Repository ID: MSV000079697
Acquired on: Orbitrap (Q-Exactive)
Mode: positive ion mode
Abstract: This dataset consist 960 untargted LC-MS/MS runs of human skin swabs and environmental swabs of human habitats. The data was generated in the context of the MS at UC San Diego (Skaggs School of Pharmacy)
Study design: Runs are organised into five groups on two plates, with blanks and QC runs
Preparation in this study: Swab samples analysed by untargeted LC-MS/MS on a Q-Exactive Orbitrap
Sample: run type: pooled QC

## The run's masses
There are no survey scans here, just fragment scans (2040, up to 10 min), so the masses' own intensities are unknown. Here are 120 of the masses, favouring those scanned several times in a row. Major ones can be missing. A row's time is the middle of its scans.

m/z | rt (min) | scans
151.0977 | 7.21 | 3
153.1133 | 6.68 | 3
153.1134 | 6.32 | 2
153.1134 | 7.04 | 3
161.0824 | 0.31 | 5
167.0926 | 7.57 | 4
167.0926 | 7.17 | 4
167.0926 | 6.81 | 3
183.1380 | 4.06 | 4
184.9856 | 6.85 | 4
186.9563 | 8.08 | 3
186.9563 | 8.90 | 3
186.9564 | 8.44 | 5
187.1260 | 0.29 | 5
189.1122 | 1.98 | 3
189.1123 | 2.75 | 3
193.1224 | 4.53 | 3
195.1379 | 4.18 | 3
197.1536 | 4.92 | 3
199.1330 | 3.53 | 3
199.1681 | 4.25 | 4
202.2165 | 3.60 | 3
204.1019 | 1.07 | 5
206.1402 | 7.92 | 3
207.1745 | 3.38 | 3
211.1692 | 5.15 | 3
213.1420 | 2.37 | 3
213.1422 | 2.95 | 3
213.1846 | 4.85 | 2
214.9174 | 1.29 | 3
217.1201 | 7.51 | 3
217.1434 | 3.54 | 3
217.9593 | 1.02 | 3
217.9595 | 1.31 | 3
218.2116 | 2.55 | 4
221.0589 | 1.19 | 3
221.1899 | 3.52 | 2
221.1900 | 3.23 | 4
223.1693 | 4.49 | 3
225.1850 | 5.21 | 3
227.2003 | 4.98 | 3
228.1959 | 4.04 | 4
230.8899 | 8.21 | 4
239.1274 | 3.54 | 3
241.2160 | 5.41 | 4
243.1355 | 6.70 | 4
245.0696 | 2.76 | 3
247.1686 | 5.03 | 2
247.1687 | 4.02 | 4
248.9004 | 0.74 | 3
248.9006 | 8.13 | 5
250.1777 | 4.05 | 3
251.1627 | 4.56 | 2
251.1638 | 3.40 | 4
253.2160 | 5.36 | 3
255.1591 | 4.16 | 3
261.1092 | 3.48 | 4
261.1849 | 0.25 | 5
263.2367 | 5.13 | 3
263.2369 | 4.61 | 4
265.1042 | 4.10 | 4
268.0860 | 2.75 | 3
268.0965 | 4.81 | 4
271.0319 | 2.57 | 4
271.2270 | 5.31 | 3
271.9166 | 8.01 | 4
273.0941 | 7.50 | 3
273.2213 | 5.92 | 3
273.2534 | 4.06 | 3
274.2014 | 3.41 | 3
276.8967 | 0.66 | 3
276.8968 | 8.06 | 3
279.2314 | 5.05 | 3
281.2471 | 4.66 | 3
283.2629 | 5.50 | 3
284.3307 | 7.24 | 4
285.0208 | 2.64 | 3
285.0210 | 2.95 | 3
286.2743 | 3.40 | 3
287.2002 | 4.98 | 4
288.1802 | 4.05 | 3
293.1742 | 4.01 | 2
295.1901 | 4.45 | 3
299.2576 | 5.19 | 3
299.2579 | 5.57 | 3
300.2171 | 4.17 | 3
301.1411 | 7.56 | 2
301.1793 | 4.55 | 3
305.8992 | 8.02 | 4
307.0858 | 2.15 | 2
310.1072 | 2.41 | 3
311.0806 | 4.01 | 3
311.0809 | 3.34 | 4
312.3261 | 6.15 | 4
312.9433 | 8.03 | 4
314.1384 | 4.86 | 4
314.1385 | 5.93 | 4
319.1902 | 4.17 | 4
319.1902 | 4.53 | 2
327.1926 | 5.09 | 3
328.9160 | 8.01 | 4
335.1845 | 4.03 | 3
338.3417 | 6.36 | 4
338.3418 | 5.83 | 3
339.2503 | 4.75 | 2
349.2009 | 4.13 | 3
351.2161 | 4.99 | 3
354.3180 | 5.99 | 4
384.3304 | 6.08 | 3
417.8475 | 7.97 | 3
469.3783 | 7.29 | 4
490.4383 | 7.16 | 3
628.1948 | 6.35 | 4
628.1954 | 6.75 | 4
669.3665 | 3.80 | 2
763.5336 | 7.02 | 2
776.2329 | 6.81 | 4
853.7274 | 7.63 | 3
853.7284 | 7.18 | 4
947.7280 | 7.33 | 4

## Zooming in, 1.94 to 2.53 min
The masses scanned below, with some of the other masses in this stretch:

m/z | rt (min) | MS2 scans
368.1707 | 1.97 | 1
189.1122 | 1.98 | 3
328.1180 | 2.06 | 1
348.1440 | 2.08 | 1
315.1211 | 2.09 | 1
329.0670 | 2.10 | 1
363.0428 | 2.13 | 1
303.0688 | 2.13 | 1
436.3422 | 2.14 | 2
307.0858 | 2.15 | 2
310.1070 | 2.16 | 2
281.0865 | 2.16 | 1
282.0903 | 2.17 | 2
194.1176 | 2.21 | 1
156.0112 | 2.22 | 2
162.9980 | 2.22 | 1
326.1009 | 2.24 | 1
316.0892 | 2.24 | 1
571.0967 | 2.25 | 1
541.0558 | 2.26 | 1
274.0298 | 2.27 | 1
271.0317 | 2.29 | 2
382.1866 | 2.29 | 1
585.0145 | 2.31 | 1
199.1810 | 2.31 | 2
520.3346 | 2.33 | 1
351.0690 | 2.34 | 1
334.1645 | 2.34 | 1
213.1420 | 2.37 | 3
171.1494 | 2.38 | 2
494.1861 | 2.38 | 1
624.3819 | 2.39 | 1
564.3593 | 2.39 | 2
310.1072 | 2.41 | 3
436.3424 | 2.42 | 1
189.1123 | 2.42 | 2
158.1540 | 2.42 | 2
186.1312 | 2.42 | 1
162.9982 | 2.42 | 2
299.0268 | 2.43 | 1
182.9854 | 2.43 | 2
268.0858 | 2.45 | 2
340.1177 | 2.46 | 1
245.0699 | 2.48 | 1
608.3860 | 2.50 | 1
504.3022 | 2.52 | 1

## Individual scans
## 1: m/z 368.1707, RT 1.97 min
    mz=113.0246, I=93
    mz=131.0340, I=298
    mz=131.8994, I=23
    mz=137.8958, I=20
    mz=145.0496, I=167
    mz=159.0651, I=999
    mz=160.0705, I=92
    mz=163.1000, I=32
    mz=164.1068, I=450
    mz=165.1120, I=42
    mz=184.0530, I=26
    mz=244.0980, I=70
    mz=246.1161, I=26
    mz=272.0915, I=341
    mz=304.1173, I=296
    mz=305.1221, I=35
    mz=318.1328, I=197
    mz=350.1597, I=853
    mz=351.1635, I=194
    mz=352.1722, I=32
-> C18H26NO7+; most likely C18H25NO7 as [M+H]+. No structure assigned.
Assigned peaks: 350.1597 C18H24NO6+ loss of H2O; 304.1173 C16H18NO5+; 272.0915 C15H14NO4+; 164.1068 C10H14NO+; 159.0651 C7H11O4+; 145.0496 C6H9O4+; 131.0340 C5H7O4+; 113.0246 C5H5O3+

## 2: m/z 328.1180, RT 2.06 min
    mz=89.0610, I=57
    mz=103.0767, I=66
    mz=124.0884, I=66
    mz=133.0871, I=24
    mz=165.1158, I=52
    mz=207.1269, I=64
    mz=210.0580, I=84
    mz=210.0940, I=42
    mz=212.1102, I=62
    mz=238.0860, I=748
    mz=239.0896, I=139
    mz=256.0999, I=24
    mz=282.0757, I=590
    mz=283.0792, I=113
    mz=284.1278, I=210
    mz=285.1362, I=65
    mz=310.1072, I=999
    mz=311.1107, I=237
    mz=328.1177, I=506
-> C18H18NO5+; most likely C18H17NO5 as [M+H]+. No structure assigned.
Assigned peaks: 328.1177 precursor; 310.1072 C18H16NO4+ loss of H2O; 284.1278 C17H18NO3+ loss of CO2; 282.0757 C16H12NO4+ loss of C2H6O; 238.0860 C15H12NO2+ loss of C3H6O3

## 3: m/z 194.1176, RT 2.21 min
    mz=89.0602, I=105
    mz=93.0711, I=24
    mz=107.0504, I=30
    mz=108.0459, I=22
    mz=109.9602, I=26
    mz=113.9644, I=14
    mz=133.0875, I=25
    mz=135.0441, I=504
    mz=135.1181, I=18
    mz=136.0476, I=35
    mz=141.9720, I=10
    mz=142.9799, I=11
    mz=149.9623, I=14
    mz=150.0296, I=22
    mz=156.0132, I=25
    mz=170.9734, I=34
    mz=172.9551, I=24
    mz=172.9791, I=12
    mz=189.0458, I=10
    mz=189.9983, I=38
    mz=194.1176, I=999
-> Ion formula probably C11H16NO2+.
Assigned peaks: 194.1176 precursor; 135.0441 C8H7O2+ loss of C3H9N; 107.0504 C7H7O+ loss of C4H9NO; 93.0711 C7H9+

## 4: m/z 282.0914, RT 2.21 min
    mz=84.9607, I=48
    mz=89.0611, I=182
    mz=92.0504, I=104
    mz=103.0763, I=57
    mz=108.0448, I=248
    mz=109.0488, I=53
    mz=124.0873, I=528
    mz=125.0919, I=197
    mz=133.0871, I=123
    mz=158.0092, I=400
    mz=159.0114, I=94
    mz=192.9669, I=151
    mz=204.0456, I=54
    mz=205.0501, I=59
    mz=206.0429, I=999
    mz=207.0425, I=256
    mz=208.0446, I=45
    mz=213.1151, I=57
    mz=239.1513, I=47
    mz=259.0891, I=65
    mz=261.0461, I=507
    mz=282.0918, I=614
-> Low-mass fragments fit 124.0873 C6H10N3+, 108.0448 C6H6NO+, 103.0763 C5H11O2+, 92.0504 C6H6N+.

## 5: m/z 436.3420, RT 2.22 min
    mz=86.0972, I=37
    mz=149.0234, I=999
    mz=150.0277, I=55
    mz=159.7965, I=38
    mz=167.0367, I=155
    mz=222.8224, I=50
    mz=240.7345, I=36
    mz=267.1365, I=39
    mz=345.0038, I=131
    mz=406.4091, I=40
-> Ion formula probably C26H46NO4+. This scan alone may not settle the call.
Assigned peaks: 149.0234 C8H5O3+
Structure candidates for C26H42O4 [M+NH4]+, most likely first: Dinonyl phthalate, CCCCCCCCCOC(=O)c1ccccc1C(=O)OCCCCCCCCC: 9%; Octyl decyl phthalate, CCCCCCCCCCOC(=O)c1ccccc1C(=O)OCCCCCCCC: 4%; none of these: 87%

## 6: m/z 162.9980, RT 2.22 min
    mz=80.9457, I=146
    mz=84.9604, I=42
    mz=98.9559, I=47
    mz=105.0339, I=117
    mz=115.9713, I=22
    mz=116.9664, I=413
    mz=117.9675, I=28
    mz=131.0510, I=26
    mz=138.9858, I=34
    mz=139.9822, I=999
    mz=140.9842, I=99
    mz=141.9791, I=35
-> Likely inorganic or metal-containing ion.

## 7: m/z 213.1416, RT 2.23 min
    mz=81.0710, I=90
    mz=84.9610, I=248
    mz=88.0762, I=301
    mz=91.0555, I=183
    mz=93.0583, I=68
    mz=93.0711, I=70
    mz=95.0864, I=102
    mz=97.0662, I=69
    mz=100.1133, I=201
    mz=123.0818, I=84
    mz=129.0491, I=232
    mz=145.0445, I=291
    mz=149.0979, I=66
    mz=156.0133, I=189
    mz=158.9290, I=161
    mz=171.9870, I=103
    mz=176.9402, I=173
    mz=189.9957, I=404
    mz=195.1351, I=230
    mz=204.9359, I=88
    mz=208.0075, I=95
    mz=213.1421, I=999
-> Low-mass fragments fit 95.0864 C7H11+.

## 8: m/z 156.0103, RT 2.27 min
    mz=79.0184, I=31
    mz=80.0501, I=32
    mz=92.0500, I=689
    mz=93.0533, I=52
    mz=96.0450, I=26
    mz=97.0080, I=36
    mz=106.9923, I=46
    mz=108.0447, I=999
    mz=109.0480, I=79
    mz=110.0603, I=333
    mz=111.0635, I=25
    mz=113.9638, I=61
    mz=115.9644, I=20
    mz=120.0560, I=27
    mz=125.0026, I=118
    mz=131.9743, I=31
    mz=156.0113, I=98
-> Ion formula probably C6H6NO2S+.
Assigned peaks: 156.0113 precursor; 113.9638 C3NO2S+ loss of C3H6; 108.0447 C6H6NO+ loss of OS; 92.0500 C6H6N+ loss of O2S

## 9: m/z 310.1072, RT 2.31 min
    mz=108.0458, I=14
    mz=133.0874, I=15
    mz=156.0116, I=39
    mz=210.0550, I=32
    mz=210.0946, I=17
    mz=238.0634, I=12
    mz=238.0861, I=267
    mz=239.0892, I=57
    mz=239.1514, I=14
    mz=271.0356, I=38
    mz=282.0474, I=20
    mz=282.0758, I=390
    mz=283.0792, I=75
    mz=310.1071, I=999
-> C18H16NO4+; most likely C18H15NO4 as [M+H]+. No structure assigned. This scan alone may not settle the call.
Assigned peaks: 310.1071 precursor; 282.0758 C16H12NO4+ loss of C2H4; 238.0861 C15H12NO2+ loss of C3H4O2; 210.0550 C13H8NO2+

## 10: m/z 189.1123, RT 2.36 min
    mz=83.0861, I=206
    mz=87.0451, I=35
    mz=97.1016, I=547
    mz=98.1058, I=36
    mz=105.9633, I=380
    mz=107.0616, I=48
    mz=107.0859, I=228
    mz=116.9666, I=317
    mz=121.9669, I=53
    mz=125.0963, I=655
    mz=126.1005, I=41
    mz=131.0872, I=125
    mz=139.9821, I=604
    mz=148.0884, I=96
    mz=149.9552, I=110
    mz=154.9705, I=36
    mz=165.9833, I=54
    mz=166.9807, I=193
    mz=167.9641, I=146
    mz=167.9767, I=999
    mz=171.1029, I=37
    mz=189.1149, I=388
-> Ion formula probably C9H17O4+. Much of the strong signal is not assigned to this ion.

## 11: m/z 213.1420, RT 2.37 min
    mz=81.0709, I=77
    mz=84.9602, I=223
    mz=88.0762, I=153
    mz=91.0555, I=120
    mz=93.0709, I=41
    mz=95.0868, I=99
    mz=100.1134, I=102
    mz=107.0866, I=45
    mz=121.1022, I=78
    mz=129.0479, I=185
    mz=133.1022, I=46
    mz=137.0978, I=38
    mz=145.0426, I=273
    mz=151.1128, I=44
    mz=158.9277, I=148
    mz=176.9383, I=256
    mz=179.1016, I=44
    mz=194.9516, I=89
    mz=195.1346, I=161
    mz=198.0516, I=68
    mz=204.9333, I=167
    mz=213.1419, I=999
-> Low-mass fragments fit 107.0866 C8H11+.

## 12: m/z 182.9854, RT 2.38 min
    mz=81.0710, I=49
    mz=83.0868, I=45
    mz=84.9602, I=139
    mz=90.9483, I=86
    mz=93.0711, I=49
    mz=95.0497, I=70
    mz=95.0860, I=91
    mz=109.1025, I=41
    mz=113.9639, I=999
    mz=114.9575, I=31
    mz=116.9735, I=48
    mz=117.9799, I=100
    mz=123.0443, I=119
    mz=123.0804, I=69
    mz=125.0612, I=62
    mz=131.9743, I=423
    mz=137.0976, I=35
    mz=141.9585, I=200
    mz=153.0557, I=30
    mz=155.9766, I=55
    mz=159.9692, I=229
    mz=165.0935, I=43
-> Likely inorganic or metal-containing ion.

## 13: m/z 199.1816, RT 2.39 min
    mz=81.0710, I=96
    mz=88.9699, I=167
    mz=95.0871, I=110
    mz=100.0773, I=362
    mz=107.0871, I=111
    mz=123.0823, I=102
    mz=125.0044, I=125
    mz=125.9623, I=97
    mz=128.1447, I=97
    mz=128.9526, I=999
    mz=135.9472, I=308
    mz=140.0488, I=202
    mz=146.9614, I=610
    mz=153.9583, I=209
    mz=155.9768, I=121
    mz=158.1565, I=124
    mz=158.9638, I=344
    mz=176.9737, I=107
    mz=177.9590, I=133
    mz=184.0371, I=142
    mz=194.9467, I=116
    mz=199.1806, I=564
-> No annotation.

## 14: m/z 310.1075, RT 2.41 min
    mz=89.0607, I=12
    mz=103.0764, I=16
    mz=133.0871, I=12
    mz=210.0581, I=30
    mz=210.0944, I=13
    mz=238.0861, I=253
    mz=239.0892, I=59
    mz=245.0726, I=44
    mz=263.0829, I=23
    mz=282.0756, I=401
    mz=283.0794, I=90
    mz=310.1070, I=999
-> C18H16NO4+; most likely C18H15NO4 as [M+H]+. No structure assigned. This scan alone may not settle the call.
Assigned peaks: 310.1070 precursor; 282.0756 C16H12NO4+ loss of C2H4; 238.0861 C15H12NO2+ loss of C3H4O2

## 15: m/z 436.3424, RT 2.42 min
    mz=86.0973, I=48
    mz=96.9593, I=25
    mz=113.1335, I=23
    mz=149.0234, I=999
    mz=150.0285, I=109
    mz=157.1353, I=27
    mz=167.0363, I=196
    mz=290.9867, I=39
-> C26H46NO4+; most likely C26H42O4 as [M+NH4]+. No structure assigned. Likely class: Benzene and substituted derivatives.
Assigned peaks: 149.0234 C8H5O3+
Structure candidates for C26H42O4 [M+NH4]+, most likely first: Dinonyl phthalate, CCCCCCCCCOC(=O)c1ccccc1C(=O)OCCCCCCCCC: 10%; dinonan-2-yl benzene-1,3-dicarboxylate, CCCCCCCC(C)OC(=O)c1cccc(C(=O)OC(C)CCCCCCC)c1: 3%; Di(2,6-dimethyl-4-heptyl) phthalate, CC(C)CC(CC(C)C)OC(=O)c1ccccc1C(=O)OC(CC(C)C)CC(C)C: 3%; none of these: 84%

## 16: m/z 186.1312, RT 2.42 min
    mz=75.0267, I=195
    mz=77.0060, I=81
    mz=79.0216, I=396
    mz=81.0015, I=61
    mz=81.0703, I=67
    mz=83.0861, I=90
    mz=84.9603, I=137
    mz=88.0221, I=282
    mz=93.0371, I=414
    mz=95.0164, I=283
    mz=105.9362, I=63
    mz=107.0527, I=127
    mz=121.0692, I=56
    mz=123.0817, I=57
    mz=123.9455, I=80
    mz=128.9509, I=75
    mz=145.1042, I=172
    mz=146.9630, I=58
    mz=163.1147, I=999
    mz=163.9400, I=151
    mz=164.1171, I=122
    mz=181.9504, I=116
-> Low-mass fragments fit 83.0861 C6H11+, 81.0703 C6H9+.

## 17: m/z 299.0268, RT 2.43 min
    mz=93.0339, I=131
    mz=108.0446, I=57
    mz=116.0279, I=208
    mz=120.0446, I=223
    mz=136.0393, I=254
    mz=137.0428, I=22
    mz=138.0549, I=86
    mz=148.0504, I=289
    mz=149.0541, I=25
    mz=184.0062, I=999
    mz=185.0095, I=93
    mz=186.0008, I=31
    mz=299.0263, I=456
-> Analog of sulfamethizole (Cc1nnc(NS(=O)(=O)c2ccc(N)cc2)s1); mass difference +27.9949, +CO. 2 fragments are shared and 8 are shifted. Formula C10H10N4O3S2, [M+H]+. The scaffold is a hypothesis.
Assigned peaks: 299.0263 precursor; 184.0062 C7H6NO3S+; 148.0504 C7H6N3O+; 138.0549 C7H8NO2+; 136.0393 C7H6NO2+; 120.0446 C7H6NO+; 116.0279 C3H6N3S+; 108.0446 C6H6NO+; 93.0339 C6H5O+

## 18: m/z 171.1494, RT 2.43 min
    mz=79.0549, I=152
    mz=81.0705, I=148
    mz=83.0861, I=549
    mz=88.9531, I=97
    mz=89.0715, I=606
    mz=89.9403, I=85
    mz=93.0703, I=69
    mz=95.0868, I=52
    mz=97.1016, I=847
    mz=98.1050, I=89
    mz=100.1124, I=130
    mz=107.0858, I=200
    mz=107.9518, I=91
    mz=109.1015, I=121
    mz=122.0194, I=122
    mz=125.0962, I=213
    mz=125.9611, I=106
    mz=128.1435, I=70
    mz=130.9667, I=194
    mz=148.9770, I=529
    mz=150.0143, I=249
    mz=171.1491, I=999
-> C9H19N2O+; most likely C9H18N2O as [M+H]+. No structure assigned.
Assigned peaks: 171.1491 precursor; 128.1435 C8H18N+ loss of HNCO; 125.0962 C8H13O+ loss of CH6N2; 109.1015 C8H13+ loss of CH6N2O; 107.0858 C8H11+; 100.1124 C6H14N+ loss of C3H5NO; 97.1016 C7H13+ loss of C2H6N2O; 93.0703 C7H9+; 89.0715 C3H9N2O+ loss of C6H10; 83.0861 C6H11+ loss of C3H8N2O; 81.0705 C6H9+ loss of C3H10N2O; 79.0549 C6H7+
Structure candidates for C9H18N2O [M+H]+, most likely first: 1-Cyclohexyl-3-ethylurea, CCNC(=O)NC1CCCCC1: 12%; none of these: 88%

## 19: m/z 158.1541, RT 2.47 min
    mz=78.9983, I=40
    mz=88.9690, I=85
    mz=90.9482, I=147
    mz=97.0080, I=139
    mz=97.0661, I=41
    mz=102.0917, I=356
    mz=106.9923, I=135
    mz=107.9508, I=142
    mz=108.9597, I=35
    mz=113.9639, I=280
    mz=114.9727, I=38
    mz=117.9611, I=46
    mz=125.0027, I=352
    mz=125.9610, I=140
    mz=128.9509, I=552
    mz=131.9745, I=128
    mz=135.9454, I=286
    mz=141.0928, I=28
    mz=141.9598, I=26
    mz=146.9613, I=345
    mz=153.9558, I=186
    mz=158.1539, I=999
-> Ion formula probably C9H20NO+. Much of the strong signal is not assigned to this ion.

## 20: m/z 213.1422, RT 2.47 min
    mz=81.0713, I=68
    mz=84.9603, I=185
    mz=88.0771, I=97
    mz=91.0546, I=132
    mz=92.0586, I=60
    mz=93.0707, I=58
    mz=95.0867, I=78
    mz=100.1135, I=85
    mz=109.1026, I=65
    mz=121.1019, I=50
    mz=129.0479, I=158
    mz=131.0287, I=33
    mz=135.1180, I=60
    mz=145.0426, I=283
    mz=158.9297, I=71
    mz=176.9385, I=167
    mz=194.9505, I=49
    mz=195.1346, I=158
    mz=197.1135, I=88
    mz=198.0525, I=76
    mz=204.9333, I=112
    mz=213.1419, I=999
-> Low-mass fragments fit 93.0707 C7H9+.

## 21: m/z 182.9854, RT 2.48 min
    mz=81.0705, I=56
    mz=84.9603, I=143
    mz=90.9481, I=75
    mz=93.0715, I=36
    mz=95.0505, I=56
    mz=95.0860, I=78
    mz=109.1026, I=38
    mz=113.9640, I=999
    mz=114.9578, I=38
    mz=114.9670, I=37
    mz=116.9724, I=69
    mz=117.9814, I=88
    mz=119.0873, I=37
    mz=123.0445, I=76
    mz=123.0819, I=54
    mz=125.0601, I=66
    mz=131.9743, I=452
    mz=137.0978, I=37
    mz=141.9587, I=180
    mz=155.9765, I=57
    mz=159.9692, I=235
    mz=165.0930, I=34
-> Likely inorganic or metal-containing ion.

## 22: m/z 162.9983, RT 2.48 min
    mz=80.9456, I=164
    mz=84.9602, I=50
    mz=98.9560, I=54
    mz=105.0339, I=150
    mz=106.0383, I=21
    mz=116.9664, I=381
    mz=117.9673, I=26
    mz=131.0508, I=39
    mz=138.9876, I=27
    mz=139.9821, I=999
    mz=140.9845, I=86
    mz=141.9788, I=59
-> Likely inorganic or metal-containing ion.

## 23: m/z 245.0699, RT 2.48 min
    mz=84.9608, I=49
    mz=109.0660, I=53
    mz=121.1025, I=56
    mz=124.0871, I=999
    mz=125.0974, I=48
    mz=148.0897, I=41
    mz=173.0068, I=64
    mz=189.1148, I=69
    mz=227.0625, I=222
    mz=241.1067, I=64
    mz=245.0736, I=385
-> Low-mass fragments fit 124.0871 C6H10N3+. Ranked ion formulas (unconfirmed): C8H13N4O3S+, score 0.22.

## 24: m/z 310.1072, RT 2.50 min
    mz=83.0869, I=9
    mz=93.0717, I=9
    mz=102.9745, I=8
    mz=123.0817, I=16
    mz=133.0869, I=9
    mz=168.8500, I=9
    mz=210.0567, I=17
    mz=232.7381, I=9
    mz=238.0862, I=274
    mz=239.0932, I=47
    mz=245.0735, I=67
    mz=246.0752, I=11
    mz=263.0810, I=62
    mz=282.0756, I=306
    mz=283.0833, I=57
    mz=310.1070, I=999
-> C18H16NO4+; most likely C18H15NO4 as [M+H]+. No structure assigned. This scan alone may not settle the call.
Assigned peaks: 310.1070 precursor; 283.0833 C16H13NO4+•; 282.0756 C16H12NO4+ loss of C2H4; 238.0862 C15H12NO2+ loss of C3H4O2; 123.0817 C8H11O+

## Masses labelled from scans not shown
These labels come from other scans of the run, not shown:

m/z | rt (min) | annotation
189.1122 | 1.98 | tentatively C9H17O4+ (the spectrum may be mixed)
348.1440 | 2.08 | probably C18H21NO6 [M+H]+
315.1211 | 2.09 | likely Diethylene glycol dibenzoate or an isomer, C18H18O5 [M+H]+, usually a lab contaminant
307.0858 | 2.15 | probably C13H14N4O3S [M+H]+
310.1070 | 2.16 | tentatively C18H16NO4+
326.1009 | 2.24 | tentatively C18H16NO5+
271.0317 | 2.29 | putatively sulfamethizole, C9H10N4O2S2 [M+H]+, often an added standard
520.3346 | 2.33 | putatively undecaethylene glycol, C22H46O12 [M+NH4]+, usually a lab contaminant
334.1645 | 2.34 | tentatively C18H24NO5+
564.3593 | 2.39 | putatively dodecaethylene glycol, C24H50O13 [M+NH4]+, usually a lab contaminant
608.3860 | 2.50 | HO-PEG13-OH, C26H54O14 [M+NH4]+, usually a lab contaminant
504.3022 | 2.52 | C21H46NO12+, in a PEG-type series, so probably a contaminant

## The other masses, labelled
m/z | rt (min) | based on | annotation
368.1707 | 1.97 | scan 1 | probably C18H25NO7 [M+H]+
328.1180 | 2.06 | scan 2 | probably C18H17NO5 [M+H]+
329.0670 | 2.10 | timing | probably [M+Na]+ of the molecule that gives 307.0858 (C13H14N4O3S)
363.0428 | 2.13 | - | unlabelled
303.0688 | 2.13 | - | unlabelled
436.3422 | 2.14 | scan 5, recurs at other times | tentatively C26H46NO4+ (perhaps background, or a peak's tail)
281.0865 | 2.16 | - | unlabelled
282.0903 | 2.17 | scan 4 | unlabelled
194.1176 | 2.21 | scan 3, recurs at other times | tentatively C11H16NO2+ (perhaps background, or a peak's tail)
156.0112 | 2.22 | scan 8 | tentatively C6H6NO2S+
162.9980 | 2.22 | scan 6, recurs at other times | probably an inorganic or metal-containing ion (perhaps background, or a peak's tail)
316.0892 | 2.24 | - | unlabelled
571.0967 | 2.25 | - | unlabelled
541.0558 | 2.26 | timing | probably [2M+H]+ of the molecule that gives 271.0317 (putatively sulfamethizole), often an added standard
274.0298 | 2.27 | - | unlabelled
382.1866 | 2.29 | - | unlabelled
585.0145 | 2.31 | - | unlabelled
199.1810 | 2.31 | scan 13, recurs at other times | unlabelled (perhaps background, or a peak's tail)
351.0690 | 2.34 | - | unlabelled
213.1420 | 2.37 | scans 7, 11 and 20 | unlabelled
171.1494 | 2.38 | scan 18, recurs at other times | probably C9H18N2O [M+H]+ (perhaps background, or a peak's tail)
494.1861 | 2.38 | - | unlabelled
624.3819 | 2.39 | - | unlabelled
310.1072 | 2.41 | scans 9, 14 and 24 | probably C18H15NO4 [M+H]+
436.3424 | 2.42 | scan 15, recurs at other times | probably C26H42O4 [M+NH4]+ (perhaps background, or a peak's tail)
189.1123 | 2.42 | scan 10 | tentatively C9H17O4+ (the spectrum may be mixed)
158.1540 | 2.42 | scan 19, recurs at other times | tentatively C9H20NO+ (the spectrum may be mixed) (perhaps background, or a peak's tail)
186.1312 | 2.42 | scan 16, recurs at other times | unlabelled (perhaps background, or a peak's tail)
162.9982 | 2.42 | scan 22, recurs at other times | probably an inorganic or metal-containing ion (perhaps background, or a peak's tail)
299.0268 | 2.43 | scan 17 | probably C10H10N4O3S2 [M+H]+
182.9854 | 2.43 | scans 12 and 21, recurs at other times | probably an inorganic or metal-containing ion (perhaps background, or a peak's tail)
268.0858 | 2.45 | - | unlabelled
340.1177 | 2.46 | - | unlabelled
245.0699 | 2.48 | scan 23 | unlabelled

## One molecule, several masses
- At 2.15 min, 2 masses probably come from one molecule, C13H14N4O3S: 307.0858 [M+H]+ and 329.0670 [M+Na]+.
- At 2.29 min, 2 masses probably come from one molecule, putatively sulfamethizole (C9H10N4O2S2), often an added standard: 271.0317 [M+H]+ and 541.0558 [2M+H]+.